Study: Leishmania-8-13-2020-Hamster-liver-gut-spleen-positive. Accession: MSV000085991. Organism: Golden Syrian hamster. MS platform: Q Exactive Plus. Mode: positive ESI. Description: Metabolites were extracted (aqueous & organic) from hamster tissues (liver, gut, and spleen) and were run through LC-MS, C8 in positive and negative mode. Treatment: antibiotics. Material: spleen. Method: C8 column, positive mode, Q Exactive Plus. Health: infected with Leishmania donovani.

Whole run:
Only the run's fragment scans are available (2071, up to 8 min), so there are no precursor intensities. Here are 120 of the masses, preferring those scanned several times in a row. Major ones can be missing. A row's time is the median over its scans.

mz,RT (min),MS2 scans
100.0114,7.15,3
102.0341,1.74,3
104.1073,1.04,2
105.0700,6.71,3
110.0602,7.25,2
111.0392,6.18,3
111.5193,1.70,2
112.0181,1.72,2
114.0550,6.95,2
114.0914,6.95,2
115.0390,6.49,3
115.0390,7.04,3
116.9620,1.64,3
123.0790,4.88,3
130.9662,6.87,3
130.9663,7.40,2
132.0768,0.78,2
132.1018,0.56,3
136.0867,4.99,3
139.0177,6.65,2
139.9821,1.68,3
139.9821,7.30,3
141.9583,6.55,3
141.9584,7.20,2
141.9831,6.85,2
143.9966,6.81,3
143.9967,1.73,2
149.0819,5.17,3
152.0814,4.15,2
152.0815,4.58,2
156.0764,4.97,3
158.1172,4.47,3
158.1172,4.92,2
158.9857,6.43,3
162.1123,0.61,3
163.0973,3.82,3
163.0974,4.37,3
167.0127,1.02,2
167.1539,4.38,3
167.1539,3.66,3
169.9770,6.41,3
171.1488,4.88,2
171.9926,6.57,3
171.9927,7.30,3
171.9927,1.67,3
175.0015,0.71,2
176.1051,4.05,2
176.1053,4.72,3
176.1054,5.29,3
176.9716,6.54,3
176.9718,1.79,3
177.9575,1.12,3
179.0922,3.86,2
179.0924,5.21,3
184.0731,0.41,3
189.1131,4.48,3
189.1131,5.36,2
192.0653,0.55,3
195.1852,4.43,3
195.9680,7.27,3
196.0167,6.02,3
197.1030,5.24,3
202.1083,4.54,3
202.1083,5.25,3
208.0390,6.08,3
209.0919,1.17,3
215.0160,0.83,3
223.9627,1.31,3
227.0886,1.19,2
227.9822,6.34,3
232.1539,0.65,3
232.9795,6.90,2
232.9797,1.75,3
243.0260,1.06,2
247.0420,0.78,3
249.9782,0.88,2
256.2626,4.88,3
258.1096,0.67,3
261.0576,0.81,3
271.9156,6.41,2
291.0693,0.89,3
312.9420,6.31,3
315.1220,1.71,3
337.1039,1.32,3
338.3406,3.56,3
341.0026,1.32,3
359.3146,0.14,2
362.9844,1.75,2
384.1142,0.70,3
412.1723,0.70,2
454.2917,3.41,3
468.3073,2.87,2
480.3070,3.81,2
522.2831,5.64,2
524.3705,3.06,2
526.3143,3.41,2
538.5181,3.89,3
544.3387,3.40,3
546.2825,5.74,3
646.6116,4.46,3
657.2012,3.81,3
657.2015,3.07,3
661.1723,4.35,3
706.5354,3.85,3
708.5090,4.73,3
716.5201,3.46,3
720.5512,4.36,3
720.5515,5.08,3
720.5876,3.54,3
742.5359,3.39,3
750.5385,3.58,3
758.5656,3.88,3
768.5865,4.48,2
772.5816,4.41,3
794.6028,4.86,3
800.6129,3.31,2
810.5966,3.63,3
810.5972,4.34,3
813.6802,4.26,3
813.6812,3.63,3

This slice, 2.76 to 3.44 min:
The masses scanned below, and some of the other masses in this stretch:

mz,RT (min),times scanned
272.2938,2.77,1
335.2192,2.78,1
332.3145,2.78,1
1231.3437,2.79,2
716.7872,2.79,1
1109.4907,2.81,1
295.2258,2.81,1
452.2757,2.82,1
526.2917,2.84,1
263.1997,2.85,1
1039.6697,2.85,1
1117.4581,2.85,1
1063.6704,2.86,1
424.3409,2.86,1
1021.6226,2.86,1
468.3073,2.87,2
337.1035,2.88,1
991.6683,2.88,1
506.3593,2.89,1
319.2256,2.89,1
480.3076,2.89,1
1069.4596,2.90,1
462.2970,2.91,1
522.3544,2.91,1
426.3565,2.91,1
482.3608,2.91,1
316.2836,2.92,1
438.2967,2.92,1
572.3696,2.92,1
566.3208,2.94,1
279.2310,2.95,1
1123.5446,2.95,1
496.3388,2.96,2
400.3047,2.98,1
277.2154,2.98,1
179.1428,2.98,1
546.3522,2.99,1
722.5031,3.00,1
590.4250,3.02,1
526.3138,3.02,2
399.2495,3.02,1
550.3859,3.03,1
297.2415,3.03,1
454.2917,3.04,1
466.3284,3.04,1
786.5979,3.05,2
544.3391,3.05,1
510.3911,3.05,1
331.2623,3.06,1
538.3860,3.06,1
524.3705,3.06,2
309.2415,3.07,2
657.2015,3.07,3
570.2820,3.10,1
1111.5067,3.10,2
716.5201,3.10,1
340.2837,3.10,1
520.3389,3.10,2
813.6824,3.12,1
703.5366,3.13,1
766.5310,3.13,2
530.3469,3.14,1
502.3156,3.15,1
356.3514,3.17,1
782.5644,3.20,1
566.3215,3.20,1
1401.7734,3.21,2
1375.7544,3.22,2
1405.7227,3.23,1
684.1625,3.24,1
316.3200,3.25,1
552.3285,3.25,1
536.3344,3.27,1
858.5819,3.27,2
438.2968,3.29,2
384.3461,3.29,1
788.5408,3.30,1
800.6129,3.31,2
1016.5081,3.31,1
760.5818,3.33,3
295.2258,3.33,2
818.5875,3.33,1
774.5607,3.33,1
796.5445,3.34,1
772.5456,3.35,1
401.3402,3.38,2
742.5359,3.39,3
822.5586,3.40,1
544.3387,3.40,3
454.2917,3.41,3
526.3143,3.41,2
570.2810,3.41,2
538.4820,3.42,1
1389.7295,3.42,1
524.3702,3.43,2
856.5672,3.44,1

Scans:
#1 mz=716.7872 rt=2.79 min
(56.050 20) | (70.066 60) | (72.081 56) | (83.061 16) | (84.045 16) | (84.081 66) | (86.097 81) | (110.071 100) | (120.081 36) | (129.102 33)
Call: Fragments with one fitting formula: 120.081 C8H10N+, 110.071 C5H8N3+, 86.097 C5H12N+, 84.081 C5H10N+, 84.045 C4H6NO+, 83.061 C4H7N2+, 72.081 C4H10N+, 70.066 C4H8N+, 56.050 C3H6N+.

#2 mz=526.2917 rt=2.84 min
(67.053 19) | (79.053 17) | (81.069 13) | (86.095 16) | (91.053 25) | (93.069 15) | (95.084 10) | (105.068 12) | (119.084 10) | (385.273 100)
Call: LPE 22:6, C27H44NO7P, [M+H]+; lysophosphatidylethanolamine by its class-specific fragments. Double-bond position and branching are not determined.
Annotated peaks: 67.053 = C5H7+

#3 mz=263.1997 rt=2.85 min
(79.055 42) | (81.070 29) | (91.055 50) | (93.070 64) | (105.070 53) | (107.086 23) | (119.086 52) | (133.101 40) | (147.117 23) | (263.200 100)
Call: Composition C17H27O2+; not identified further.
Annotated peaks: 79.055 = C6H7+ | 81.070 = C6H9+ | 91.055 = C7H7+ | 93.070 = C7H9+ | 105.070 = C8H9+ | 107.086 = C8H11+ | 119.086 = C9H11+ | 133.101 = C10H13+ | 147.117 = C11H15+ | 263.200 = precursor

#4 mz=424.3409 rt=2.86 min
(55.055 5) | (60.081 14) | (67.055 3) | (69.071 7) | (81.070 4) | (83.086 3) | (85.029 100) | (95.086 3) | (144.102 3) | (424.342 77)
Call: Composition C25H46NO4+; not identified further.
Annotated peaks: 55.055 = C4H7+ | 60.081 = C3H10N+ | 69.071 = C5H9+ | 81.070 = C6H9+ | 85.029 = C4H5O2+ | 424.342 = precursor

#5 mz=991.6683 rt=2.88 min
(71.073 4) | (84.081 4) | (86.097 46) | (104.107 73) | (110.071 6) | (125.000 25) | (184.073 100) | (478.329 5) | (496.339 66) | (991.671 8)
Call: Composition C48H101N2O14P2+; not identified further.
Annotated peaks: 84.081 = C5H10N+ | 86.097 = C5H12N+ | 104.107 = C5H14NO+ | 125.000 = C2H6O4P+ | 184.073 = C5H15NO4P+ | 478.329 = C24H49NO6P+ | 991.671 = precursor

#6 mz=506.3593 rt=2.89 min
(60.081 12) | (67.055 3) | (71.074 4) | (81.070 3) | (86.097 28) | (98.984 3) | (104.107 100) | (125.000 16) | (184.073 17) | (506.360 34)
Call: Ion C26H53NO6P+, likely [M+H]+ of C26H52NO6P; structure open.
Annotated peaks: 60.081 = C3H10N+ | 86.097 = C5H12N+ | 104.107 = C5H14NO+ | 125.000 = C2H6O4P+ | 184.073 = C5H15NO4P+ | 506.360 = precursor

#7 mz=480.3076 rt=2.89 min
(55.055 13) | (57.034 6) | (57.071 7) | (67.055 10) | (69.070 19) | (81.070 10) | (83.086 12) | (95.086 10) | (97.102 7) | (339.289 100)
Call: Lipid: LPE 18:1 (C23H46NO7P, [M+H]+).
Annotated peaks: 55.055 = C4H7+ | 57.034 = C3H5O+ | 57.071 = C4H9+ | 67.055 = C5H7+ | 69.070 = C5H9+ | 81.070 = C6H9+ | 83.086 = C6H11+ | 95.086 = C7H11+ | 97.102 = C7H13+ | 339.289 = C21H39O3+

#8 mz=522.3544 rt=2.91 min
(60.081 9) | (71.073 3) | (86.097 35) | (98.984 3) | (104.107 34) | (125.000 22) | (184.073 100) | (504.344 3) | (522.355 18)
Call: LPC 18:1, C26H52NO7P, [M+H]+; lysophosphatidylcholine by its class-specific fragments. Double-bond position and branching are not determined.
Annotated peaks: 60.081 = C3H10N+ | 86.097 = C5H12N+ | 104.107 = C5H14NO+ | 125.000 = C2H6O4P+ | 184.073 = C5H15NO4P+ | 522.355 = precursor

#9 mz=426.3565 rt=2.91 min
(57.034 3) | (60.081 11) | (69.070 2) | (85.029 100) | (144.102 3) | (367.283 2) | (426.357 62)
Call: Composition C25H48NO4+; not identified further.
Annotated peaks: 60.081 = C3H10N+ | 85.029 = C4H5O2+ | 426.357 = precursor

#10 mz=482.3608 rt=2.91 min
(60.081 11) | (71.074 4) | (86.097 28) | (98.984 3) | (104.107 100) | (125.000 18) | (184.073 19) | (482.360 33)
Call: LPC O-16:0, C24H52NO6P, [M+H]+ (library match). The spectrum gives chain length, not branching or attachment site.
Annotated peaks: 60.081 = C3H10N+ | 86.097 = C5H12N+ | 104.107 = C5H14NO+ | 125.000 = C2H6O4P+ | 184.073 = C5H15NO4P+ | 482.360 = precursor

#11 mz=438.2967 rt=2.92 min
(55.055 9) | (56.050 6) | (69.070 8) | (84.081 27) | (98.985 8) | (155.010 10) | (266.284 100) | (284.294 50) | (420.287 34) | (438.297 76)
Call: LPE O-16:1, C21H44NO6P, [M+H]+ (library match). Double-bond position and branching are not determined.
Annotated peaks: 84.081 = C5H10N+ | 98.985 = H4O4P+ | 155.010 = C3H8O5P+ | 266.284 = C18H36N+ | 284.294 = C18H38NO+ | 420.287 = C21H43NO5P+ | 438.297 = precursor

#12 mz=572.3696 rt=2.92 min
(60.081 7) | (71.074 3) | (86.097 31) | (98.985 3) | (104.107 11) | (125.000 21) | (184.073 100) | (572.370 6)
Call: lysophosphatidylcholine; LPC 22:4; C30H54NO7P; [M+H]+. The chain is known only by its carbons and double bonds.
Annotated peaks: 60.081 = C3H10N+ | 86.097 = C5H12N+ | 104.107 = C5H14NO+ | 125.000 = C2H6O4P+ | 184.073 = C5H15NO4P+ | 572.370 = precursor

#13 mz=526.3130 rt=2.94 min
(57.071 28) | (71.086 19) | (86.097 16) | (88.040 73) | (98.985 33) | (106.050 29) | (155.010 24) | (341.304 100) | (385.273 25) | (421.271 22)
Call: [M+H]+ of LPS 18:0, C24H48NO9P.
Annotated peaks: 57.071 = C4H9+ | 71.086 = C5H11+ | 86.097 = C5H12N+ | 88.040 = C3H6NO2+ | 98.985 = H4O4P+ | 106.050 = C3H8NO3+ | 155.010 = C3H8O5P+ | 341.304 = C21H41O3+ | 385.273 = C18H42O6P+ | 421.271 = C21H42O6P+

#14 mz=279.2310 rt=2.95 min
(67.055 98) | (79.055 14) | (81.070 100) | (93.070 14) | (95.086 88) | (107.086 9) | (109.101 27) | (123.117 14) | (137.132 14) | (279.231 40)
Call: Composition C18H31O2+; not identified further.
Annotated peaks: 67.055 = C5H7+ | 79.055 = C6H7+ | 81.070 = C6H9+ | 93.070 = C7H9+ | 95.086 = C7H11+ | 107.086 = C8H11+ | 109.101 = C8H13+ | 123.117 = C9H15+ | 137.132 = C10H17+ | 279.231 = precursor

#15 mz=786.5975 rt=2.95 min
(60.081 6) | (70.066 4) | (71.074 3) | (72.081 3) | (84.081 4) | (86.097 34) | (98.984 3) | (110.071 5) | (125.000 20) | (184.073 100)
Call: Level 3: PC 36:2 | C44H84NO8P | [M+H]+.
Annotated peaks: 60.081 = C3H10N+ | 86.097 = C5H12N+ | 125.000 = C2H6O4P+ | 184.073 = C5H15NO4P+

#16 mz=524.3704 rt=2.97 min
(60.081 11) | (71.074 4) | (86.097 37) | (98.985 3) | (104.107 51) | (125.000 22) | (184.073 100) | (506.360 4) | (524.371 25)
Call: [M+H]+ of LPC 18:0, C26H54NO7P (rule-based lipid annotation).
Annotated peaks: 60.081 = C3H10N+ | 86.097 = C5H12N+ | 104.107 = C5H14NO+ | 125.000 = C2H6O4P+ | 184.073 = C5H15NO4P+ | 506.360 = C26H53NO6P+ | 524.371 = precursor

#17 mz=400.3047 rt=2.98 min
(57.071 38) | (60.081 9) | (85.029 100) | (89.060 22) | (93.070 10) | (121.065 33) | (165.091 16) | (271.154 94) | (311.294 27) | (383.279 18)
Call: CAR 15:1;O, C22H41NO5, [M+H]+; acylcarnitine by its class-specific fragments. The places of the oxygens and of any double bond are not determined.
Annotated peaks: 57.071 = C4H9+ | 60.081 = C3H10N+ | 85.029 = C4H5O2+ | 93.070 = C7H9+ | 121.065 = C8H9O+ | 165.091 = C10H13O2+ | 271.154 = C14H23O5+ | 311.294 = C20H39O2+ | 383.279 = C22H39O5+

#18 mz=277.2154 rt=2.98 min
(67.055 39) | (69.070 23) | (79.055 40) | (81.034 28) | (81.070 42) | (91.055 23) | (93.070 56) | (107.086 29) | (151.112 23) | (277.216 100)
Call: Composition C18H29O2+; not identified further.
Annotated peaks: 67.055 = C5H7+ | 69.070 = C5H9+ | 79.055 = C6H7+ | 81.034 = C5H5O+ | 81.070 = C6H9+ | 91.055 = C7H7+ | 93.070 = C7H9+ | 107.086 = C8H11+ | 151.112 = C10H15O+ | 277.216 = precursor

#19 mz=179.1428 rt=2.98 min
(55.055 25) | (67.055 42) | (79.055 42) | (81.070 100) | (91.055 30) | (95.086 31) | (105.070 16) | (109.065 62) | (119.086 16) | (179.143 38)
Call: Composition C12H19O+; not identified further.
Annotated peaks: 55.055 = C4H7+ | 67.055 = C5H7+ | 79.055 = C6H7+ | 81.070 = C6H9+ | 91.055 = C7H7+ | 95.086 = C7H11+ | 105.070 = C8H9+ | 109.065 = C7H9O+ | 119.086 = C9H11+ | 179.143 = precursor

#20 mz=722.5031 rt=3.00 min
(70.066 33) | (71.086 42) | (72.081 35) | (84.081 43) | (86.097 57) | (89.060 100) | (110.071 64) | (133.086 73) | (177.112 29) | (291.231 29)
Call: Composition C37H72NO12+; not identified further.
Annotated peaks: 71.086 = C5H11+ | 89.060 = C4H9O2+ | 133.086 = C6H13O3+ | 177.112 = C8H17O4+ | 291.231 = C19H31O2+

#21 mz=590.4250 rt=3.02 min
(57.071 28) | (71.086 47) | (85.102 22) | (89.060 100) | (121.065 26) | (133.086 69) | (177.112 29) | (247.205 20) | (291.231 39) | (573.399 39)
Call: Composition C31H60NO9+; not identified further.
Annotated peaks: 57.071 = C4H9+ | 71.086 = C5H11+ | 85.102 = C6H13+ | 121.065 = C8H9O+ | 247.205 = C17H27O+ | 291.231 = C19H31O2+ | 573.399 = C31H57O9+

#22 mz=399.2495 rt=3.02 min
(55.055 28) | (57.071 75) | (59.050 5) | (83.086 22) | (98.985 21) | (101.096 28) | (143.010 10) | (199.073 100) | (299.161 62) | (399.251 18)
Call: Putatively Tri(butoxyethyl)phosphate (C18H39O7P, [M+H]+): CCCCOCCOP(=O)(OCCOCCCC)OCCOCCCC.
Annotated peaks: 55.055 = C4H7+ | 57.071 = C4H9+ | 59.050 = C3H7O+ | 83.086 = C6H11+ | 98.985 = H4O4P+ | 101.096 = C6H13O+ | 143.010 = C2H8O5P+ | 199.073 = C6H16O5P+ | 299.161 = C12H28O6P+ | 399.251 = precursor

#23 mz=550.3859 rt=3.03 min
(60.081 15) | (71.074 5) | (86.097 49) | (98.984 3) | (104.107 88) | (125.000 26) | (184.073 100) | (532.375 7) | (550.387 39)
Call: [M+H]+ of LPC 20:1, C28H56NO7P (rule-based lipid annotation). The chain is known only by its carbons and double bonds.
Annotated peaks: 60.081 = C3H10N+ | 86.097 = C5H12N+ | 104.107 = C5H14NO+ | 125.000 = C2H6O4P+ | 184.073 = C5H15NO4P+ | 532.375 = C28H55NO6P+ | 550.387 = precursor

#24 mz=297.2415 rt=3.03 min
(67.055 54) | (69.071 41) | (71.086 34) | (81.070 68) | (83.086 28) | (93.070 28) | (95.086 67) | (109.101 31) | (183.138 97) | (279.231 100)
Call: Composition C18H33O3+; not identified further.
Annotated peaks: 67.055 = C5H7+ | 69.071 = C5H9+ | 71.086 = C5H11+ | 81.070 = C6H9+ | 83.086 = C6H11+ | 93.070 = C7H9+ | 95.086 = C7H11+ | 109.101 = C8H13+ | 183.138 = C11H19O2+ | 279.231 = C18H31O2+

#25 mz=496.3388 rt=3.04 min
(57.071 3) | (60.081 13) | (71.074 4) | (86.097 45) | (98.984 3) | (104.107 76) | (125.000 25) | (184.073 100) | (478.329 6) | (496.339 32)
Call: [M+H]+ of LPC 16:0, C24H50NO7P (rule-based lipid annotation). The spectrum gives chain length, not branching or attachment site.
Annotated peaks: 60.081 = C3H10N+ | 86.097 = C5H12N+ | 104.107 = C5H14NO+ | 125.000 = C2H6O4P+ | 184.073 = C5H15NO4P+ | 478.329 = C24H49NO6P+ | 496.339 = precursor

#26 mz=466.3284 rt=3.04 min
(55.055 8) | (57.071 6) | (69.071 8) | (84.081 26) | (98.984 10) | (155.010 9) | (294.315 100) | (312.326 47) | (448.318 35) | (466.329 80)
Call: Ion C23H49NO6P+, likely [M+H]+ of C23H48NO6P; structure open. Class: Glycerophospholipids.
Annotated peaks: 55.055 = C4H7+ | 57.071 = C4H9+ | 69.071 = C5H9+ | 84.081 = C5H10N+ | 98.984 = H4O4P+ | 155.010 = C3H8O5P+ | 294.315 = C20H40N+ | 312.326 = C20H42NO+ | 448.318 = C23H47NO5P+ | 466.329 = precursor

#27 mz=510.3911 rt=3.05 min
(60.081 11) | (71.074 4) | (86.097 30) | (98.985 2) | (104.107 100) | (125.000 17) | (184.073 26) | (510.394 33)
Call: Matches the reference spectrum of LPC O-18:0: C26H56NO6P, ion [M+H]+.
Annotated peaks: 60.081 = C3H10N+ | 86.097 = C5H12N+ | 104.107 = C5H14NO+ | 125.000 = C2H6O4P+ | 184.073 = C5H15NO4P+ | 510.394 = precursor

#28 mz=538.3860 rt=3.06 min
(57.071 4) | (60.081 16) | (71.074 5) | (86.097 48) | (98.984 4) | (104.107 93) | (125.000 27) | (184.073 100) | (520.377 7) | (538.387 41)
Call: Lipid: LPC 19:0 (C27H56NO7P, [M+H]+).
Annotated peaks: 57.071 = C4H9+ | 60.081 = C3H10N+ | 86.097 = C5H12N+ | 104.107 = C5H14NO+ | 125.000 = C2H6O4P+ | 184.073 = C5H15NO4P+ | 520.377 = C27H55NO6P+ | 538.387 = precursor

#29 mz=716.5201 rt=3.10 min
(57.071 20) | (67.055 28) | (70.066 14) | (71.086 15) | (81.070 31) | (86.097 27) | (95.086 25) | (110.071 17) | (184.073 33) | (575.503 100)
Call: Composition C39H75NO8P+; not identified further. Class: Glycerophospholipids.
Annotated peaks: 57.071 = C4H9+ | 67.055 = C5H7+ | 70.066 = C4H8N+ | 71.086 = C5H11+ | 81.070 = C6H9+ | 86.097 = C5H12N+ | 95.086 = C7H11+ | 184.073 = C5H15NO4P+ | 575.503 = C37H67O4+

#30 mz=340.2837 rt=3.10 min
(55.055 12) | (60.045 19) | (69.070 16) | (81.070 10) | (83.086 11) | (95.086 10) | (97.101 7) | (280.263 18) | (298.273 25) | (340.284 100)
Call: Ion C20H38NO3+, likely [M+H]+ of C20H37NO3; structure open.
Annotated peaks: 55.055 = C4H7+ | 60.045 = C2H6NO+ | 69.070 = C5H9+ | 81.070 = C6H9+ | 83.086 = C6H11+ | 95.086 = C7H11+ | 97.101 = C7H13+ | 280.263 = C18H34NO+ | 298.273 = C18H36NO2+ | 340.284 = precursor

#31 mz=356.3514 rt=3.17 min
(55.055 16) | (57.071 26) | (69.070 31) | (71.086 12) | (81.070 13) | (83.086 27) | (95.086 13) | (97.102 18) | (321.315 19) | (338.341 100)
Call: Composition C22H46NO2+; not identified further.
Annotated peaks: 55.055 = C4H7+ | 57.071 = C4H9+ | 69.070 = C5H9+ | 71.086 = C5H11+ | 81.070 = C6H9+ | 83.086 = C6H11+ | 95.086 = C7H11+ | 97.102 = C7H13+ | 321.315 = C22H41O+ | 338.341 = C22H44NO+

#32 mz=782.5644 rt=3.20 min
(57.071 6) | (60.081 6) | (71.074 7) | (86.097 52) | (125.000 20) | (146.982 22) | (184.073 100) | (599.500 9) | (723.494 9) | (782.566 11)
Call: Composition C42H82NNaO8P+; not identified further.
Annotated peaks: 57.071 = C4H9+ | 60.081 = C3H10N+ | 86.097 = C5H12N+ | 146.982 = C2H5NaO4P+ | 599.500 = C37H68NaO4+ | 723.494 = C39H73NaO8P+ | 782.566 = precursor

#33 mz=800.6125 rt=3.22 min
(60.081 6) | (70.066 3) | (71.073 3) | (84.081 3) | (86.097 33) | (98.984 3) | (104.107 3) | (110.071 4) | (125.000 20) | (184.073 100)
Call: Composition C45H87NO8P+; not identified further.
Annotated peaks: 60.081 = C3H10N+ | 86.097 = C5H12N+ | 125.000 = C2H6O4P+ | 184.073 = C5H15NO4P+

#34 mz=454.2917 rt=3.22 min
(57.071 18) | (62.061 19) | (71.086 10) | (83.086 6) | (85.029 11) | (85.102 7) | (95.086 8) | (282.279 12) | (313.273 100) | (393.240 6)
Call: [M+H]+ of LPE 16:0, C21H44NO7P (rule-based lipid annotation).
Annotated peaks: 57.071 = C4H9+ | 62.061 = C2H8NO+ | 71.086 = C5H11+ | 83.086 = C6H11+ | 85.029 = C4H5O2+ | 85.102 = C6H13+ | 95.086 = C7H11+ | 282.279 = C18H36NO+ | 313.273 = C19H37O3+ | 393.240 = C19H38O6P+

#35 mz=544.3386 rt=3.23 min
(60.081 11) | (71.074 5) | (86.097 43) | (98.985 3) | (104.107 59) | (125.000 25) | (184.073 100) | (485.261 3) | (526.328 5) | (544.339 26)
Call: Lipid: LPC 20:4 (C28H50NO7P, [M+H]+).
Annotated peaks: 60.081 = C3H10N+ | 86.097 = C5H12N+ | 104.107 = C5H14NO+ | 125.000 = C2H6O4P+ | 184.073 = C5H15NO4P+ | 526.328 = C28H49NO6P+ | 544.339 = precursor

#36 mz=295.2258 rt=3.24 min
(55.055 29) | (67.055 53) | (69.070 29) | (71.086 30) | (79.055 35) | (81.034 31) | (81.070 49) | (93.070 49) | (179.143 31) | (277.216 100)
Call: Lipid FA 18:3;O (C18H30O3, [M+H]+), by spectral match. The places of the oxygens and of any double bond are not determined.
Annotated peaks: 55.055 = C4H7+ | 67.055 = C5H7+ | 69.070 = C5H9+ | 71.086 = C5H11+ | 79.055 = C6H7+ | 81.034 = C5H5O+ | 81.070 = C6H9+ | 93.070 = C7H9+ | 179.143 = C12H19O+ | 277.216 = C18H29O2+

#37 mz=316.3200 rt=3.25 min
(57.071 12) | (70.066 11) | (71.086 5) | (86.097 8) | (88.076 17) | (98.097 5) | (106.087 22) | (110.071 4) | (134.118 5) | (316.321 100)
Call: Composition C19H42NO2+; not identified further.
Annotated peaks: 57.071 = C4H9+ | 71.086 = C5H11+ | 316.321 = precursor

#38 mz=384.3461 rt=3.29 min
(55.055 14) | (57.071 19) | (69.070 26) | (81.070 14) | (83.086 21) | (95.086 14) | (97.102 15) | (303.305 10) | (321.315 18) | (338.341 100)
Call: Ion C23H46NO3+, likely [M+H]+ of C23H45NO3; structure open. Class: Fatty Acyls.
Annotated peaks: 55.055 = C4H7+ | 57.071 = C4H9+ | 69.070 = C5H9+ | 81.070 = C6H9+ | 83.086 = C6H11+ | 95.086 = C7H11+ | 97.102 = C7H13+ | 303.305 = C22H39+ | 321.315 = C22H41O+ | 338.341 = C22H44NO+

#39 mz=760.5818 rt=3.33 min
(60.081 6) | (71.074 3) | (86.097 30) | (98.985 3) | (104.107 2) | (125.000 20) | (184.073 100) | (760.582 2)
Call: phosphatidylcholine; PC 34:1; C42H82NO8P; [M+H]+.
Annotated peaks: 60.081 = C3H10N+ | 86.097 = C5H12N+ | 125.000 = C2H6O4P+ | 184.073 = C5H15NO4P+ | 760.582 = precursor

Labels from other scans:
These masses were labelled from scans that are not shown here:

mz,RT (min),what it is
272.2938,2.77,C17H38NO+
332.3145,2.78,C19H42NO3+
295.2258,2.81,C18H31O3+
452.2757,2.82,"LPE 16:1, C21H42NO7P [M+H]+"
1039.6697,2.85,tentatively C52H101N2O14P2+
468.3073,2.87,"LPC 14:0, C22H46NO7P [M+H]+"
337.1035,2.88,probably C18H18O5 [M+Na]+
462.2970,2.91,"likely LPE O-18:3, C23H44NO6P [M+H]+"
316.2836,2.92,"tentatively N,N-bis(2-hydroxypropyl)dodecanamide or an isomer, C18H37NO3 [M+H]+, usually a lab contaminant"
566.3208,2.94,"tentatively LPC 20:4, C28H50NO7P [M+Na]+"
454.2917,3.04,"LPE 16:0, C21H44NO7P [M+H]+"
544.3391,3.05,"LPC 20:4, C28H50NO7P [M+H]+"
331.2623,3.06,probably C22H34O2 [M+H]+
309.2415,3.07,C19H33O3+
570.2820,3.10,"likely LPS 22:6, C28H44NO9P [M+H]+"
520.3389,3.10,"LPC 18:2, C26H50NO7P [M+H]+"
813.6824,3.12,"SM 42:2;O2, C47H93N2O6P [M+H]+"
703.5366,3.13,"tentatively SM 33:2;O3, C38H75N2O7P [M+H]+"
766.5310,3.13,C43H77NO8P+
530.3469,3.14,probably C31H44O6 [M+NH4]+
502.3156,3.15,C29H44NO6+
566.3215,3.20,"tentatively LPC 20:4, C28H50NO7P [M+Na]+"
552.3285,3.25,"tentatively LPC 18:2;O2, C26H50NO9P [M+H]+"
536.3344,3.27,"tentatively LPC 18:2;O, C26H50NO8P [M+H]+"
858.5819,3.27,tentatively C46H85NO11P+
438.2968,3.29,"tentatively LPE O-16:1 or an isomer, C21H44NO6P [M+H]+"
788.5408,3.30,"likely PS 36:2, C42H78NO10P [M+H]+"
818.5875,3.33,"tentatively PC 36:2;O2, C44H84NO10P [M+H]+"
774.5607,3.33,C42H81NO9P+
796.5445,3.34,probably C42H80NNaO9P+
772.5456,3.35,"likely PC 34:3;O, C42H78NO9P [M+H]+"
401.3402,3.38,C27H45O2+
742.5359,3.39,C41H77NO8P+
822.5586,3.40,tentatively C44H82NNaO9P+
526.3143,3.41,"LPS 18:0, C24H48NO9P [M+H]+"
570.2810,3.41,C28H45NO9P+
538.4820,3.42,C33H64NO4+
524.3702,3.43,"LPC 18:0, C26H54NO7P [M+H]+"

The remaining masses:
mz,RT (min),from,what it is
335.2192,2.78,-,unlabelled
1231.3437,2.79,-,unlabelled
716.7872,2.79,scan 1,unlabelled
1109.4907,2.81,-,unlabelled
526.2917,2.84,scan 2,"LPE 22:6, C27H44NO7P [M+H]+"
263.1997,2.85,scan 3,C17H27O2+
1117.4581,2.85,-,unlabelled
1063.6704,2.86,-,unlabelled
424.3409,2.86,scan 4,C25H46NO4+
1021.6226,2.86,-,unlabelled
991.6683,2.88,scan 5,C48H101N2O14P2+
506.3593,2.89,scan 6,probably C26H52NO6P [M+H]+
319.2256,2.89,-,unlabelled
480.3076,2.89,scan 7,"LPE 18:1, C23H46NO7P [M+H]+"
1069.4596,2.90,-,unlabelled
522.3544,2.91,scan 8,"LPC 18:1, C26H52NO7P [M+H]+"
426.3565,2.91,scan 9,C25H48NO4+
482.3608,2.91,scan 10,"putatively LPC O-16:0, C24H52NO6P [M+H]+"
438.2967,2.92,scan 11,"putatively LPE O-16:1, C21H44NO6P [M+H]+"
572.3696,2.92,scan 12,"LPC 22:4, C30H54NO7P [M+H]+"
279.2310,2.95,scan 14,C18H31O2+
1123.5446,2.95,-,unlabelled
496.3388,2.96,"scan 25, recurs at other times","LPC 16:0, C24H50NO7P [M+H]+ (perhaps background, or a peak's tail)"
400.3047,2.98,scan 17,"CAR 15:1;O, C22H41NO5 [M+H]+"
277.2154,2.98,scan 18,C18H29O2+
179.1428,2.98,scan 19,C12H19O+
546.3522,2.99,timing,probably [M+Na]+ of the molecule that gives 524.3705 (LPC 18:0)
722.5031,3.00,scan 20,C37H72NO12+
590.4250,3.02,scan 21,C31H60NO9+
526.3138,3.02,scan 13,"LPS 18:0, C24H48NO9P [M+H]+"
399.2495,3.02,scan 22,"putatively Tri(butoxyethyl)phosphate, C18H39O7P [M+H]+, usually a lab contaminant"
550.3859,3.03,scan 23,"LPC 20:1, C28H56NO7P [M+H]+"
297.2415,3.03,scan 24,C18H33O3+
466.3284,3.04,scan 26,probably C23H48NO6P [M+H]+
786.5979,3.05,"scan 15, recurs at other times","PC 36:2, C44H84NO8P [M+H]+ (perhaps background, or a peak's tail)"
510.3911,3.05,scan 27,"putatively LPC O-18:0, C26H56NO6P [M+H]+"
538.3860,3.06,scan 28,"LPC 19:0, C27H56NO7P [M+H]+"
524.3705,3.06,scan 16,"LPC 18:0, C26H54NO7P [M+H]+"
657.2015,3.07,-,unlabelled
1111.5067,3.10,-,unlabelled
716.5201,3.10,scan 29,C39H75NO8P+
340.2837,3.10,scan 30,probably C20H37NO3 [M+H]+
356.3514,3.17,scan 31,C22H46NO2+
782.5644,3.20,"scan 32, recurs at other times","C42H82NNaO8P+ (perhaps background, or a peak's tail)"
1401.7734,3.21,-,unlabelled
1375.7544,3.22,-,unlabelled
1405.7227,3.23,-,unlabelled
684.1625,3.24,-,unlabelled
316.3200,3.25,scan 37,C19H42NO2+
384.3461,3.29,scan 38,probably C23H45NO3 [M+H]+
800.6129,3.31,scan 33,C45H87NO8P+
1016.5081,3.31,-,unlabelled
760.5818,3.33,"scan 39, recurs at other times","PC 34:1, C42H82NO8P [M+H]+ (perhaps background, or a peak's tail)"
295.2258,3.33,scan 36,"putatively FA 18:3;O, C18H30O3 [M+H]+"
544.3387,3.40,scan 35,"LPC 20:4, C28H50NO7P [M+H]+"
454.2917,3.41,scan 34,"LPE 16:0, C21H44NO7P [M+H]+"
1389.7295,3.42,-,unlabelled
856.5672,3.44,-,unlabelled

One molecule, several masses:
- At 3.06 min, 2 masses probably come from one molecule, LPC 18:0 (C26H54NO7P): 524.3705 [M+H]+ and 546.3522 [M+Na]+.